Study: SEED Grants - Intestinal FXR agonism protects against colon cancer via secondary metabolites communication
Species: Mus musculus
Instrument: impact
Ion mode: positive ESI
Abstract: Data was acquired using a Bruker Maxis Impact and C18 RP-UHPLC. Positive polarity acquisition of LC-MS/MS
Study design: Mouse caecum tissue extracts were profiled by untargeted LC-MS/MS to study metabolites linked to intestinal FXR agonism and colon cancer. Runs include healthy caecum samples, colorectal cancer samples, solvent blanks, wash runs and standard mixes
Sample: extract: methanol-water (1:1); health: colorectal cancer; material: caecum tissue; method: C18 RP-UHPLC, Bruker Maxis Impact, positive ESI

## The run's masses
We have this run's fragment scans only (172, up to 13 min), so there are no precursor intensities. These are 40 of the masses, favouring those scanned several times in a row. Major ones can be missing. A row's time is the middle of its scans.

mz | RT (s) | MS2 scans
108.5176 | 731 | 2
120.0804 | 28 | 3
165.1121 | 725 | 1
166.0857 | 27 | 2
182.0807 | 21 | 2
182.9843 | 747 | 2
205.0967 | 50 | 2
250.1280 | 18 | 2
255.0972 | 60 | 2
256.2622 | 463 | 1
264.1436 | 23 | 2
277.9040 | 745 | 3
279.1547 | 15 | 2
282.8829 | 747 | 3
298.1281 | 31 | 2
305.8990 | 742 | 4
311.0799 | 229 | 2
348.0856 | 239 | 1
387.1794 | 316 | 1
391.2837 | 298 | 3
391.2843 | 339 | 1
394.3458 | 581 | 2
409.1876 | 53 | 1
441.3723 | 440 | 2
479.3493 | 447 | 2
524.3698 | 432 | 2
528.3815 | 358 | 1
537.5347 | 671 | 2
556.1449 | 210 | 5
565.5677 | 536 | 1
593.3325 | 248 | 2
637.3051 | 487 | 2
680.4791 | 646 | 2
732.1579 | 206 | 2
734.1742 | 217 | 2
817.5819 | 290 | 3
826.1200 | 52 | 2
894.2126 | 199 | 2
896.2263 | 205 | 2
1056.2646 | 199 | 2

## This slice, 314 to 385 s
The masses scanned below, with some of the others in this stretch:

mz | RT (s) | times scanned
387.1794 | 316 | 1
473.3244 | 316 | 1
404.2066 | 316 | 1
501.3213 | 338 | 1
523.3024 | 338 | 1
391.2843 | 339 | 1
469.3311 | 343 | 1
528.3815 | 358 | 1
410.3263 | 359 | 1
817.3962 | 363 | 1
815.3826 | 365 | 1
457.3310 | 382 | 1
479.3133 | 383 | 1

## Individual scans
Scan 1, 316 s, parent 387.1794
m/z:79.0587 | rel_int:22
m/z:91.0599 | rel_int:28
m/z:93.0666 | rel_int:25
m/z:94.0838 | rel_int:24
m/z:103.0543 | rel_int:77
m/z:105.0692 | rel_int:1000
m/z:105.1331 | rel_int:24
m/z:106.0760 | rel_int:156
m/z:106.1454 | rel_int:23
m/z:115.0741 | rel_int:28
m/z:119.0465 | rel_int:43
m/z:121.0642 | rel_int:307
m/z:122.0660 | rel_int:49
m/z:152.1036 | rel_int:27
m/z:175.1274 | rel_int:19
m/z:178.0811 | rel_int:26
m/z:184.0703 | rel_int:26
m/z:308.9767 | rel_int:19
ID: Likely formula C22H26O6 ([M+H]+, ion C22H27O6+). This scan alone may not settle the call.
Peak formulas, by exact mass:
103.0543 C8H7+
105.0692 C8H9+
121.0642 C8H9O+
Ranked candidates for C22H26O6 [M+H]+:
Cc1ccc(C2OC3COC(c4ccc(C)cc4)OC3C(C(O)CO)O2)cc1: 33%
Cc1ccc(C2OCC(C(O)C(O)C3COC(c4ccc(C)cc4)O3)O2)cc1: 10%
Cc1ccc(C2OC3COC(c4ccccc4C)OC3C(C(O)CO)O2)cc1: 5%
Cc1cccc(C2OC3COC(c4cccc(C)c4)OC3C(C(O)CO)O2)c1: 4%
Cc1ccccc1C1OC2COC(c3ccccc3C)OC2C(C(O)CO)O1: 3%
other: 45%

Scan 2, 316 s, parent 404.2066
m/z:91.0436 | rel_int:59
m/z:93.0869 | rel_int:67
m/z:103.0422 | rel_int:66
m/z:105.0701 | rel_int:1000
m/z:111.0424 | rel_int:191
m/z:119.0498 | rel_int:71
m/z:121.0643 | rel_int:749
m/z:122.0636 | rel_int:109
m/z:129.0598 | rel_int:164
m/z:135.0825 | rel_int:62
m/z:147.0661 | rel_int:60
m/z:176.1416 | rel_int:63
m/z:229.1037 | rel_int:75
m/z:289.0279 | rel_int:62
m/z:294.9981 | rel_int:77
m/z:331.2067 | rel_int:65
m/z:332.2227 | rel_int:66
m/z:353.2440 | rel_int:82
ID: Comes out with scan 1, and together they fit one molecule, C22H26O6, as [M+H]+ there and [M+NH4]+ here. From this scan alone: Ion formula probably C23H26N5O2+.
Peak formulas, by exact mass:
105.0701 C8H9+
111.0424 C4H5N3O+•
119.0498 C8H7O+
121.0643 C8H9O+
147.0661 C7H7N4+

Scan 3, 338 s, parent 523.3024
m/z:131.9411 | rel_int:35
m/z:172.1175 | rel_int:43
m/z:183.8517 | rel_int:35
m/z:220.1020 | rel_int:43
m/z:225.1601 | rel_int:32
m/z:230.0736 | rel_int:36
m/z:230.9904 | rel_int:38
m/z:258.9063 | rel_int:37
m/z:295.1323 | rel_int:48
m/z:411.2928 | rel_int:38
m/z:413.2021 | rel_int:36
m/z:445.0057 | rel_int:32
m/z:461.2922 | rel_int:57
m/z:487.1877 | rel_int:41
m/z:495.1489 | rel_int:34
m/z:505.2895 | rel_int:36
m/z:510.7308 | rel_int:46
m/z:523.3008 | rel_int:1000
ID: Ion formula probably C30H44NaO6+.

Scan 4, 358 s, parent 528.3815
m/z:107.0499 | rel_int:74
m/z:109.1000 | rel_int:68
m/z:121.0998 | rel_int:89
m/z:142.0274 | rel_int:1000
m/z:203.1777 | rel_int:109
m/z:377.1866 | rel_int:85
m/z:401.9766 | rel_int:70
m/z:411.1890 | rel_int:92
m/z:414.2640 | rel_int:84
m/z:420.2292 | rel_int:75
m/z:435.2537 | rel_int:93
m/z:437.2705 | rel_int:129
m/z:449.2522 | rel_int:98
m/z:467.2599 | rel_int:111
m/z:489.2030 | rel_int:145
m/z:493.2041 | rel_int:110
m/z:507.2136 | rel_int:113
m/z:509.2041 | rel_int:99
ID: Low-mass fragments fit 109.1000 C8H13+.

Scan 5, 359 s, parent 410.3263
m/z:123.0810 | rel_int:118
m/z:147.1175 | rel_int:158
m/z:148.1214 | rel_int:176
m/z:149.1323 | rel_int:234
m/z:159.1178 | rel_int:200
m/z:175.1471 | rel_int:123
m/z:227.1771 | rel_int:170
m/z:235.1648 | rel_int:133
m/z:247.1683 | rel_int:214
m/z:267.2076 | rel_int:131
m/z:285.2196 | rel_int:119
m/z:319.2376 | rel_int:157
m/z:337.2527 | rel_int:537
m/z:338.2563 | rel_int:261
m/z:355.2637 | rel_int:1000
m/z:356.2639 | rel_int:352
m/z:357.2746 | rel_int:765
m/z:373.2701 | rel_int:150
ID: Ion formula C24H44NO4+; adduct and structure open. This scan alone may not settle the call. Much of the strong signal is not assigned to this ion.

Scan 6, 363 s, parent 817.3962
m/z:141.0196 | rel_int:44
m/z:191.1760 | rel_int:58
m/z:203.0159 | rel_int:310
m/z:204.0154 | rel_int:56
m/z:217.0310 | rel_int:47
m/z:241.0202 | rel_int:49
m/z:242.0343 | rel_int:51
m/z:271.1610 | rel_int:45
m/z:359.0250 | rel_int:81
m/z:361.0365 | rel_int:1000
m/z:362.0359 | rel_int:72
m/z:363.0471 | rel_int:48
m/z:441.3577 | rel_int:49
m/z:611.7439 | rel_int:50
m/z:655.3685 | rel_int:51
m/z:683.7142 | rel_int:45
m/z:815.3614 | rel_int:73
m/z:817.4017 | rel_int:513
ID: Likely formula C41H62O15 ([M+Na]+, ion C41H62NaO15+). Class: Prenol lipids.
Peak formulas, by exact mass:
203.0159 C5H8NaO7+
217.0310 C6H10NaO7+
359.0250 C13H11O12+
361.0365 C11H14NaO12+
441.3577 C26H49O5+
817.4017 C41H62NaO15+ precursor
Ranked candidates for C41H62O15 [M+Na]+:
Betavulgaroside IV, CC1(C)CCC2(C(=O)O)CCC3(C)C(=CCC4C5(C)CCC(OC6OC(C(=O)O)C(O)C(OC(OCC(=O)O)C(O)C(=O)O)C6O)C(C)(C)C5CCC43C)C2C1: 44%
other: 56%

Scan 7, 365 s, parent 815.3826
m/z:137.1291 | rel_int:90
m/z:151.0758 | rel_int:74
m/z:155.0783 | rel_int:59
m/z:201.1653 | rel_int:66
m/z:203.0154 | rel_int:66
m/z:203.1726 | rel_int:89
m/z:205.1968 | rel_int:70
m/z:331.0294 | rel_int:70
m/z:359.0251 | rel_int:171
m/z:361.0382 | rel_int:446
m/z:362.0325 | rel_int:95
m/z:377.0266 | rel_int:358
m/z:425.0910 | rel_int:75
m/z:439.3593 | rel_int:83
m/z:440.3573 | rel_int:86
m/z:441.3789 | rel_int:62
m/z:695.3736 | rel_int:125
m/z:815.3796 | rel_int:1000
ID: Ion formula probably C41H60NaO15+. This scan alone may not settle the call.
Peak formulas, by exact mass:
151.0758 C9H11O2+
203.0154 C5H8NaO7+
331.0294 C12H11O11+
359.0251 C13H11O12+
815.3796 C41H60NaO15+ precursor
Ranked candidates for C41H60O15 [M+Na]+:
Betavulgaroside II, CC1(C)CCC2(C(=O)O)CCC3(C)C(=CCC4C5(C)CCC(OC6OC(C(=O)O)C7OC(O)(C(=O)O)C(OCC(=O)O)OC7C6O)C(C)(C)C5CCC43C)C2C1: 25%
other: 75%

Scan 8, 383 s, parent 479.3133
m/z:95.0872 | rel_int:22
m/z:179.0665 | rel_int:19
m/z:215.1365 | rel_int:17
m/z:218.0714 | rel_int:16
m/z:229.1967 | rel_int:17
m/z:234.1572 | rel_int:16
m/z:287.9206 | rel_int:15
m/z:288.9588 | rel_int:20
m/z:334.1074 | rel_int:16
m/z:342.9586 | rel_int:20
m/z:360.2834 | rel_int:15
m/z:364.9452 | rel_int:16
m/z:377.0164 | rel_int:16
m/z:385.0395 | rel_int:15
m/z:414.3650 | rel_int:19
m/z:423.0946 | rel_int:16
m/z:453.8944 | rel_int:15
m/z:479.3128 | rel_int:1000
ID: Ion formula probably C29H44NaO4+. This scan alone may not settle the call.

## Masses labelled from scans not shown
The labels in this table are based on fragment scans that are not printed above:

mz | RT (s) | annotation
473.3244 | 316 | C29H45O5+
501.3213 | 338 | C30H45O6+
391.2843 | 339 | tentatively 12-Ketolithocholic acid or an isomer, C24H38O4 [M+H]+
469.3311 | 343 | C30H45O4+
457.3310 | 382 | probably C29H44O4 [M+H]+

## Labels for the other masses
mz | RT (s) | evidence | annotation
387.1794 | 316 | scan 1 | probably C22H26O6 [M+H]+
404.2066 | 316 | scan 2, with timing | tentatively C23H26N5O2+, though it may just be [M+NH4]+ of the molecule that gives 387.1794 (C22H26O6)
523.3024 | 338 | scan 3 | tentatively C30H44NaO6+
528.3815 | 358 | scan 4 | unknown
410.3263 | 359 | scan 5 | probably C24H44NO4+ (the spectrum may be mixed)
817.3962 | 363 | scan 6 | probably C41H62O15 [M+Na]+
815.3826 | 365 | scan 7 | tentatively C41H60NaO15+
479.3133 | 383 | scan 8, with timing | probably [M+Na]+ of the molecule that gives 457.3310 (C29H44O4)

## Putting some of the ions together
- At 382 s, 2 masses probably come from one molecule, C29H44O4: 457.3310 [M+H]+ and 479.3133 [M+Na]+.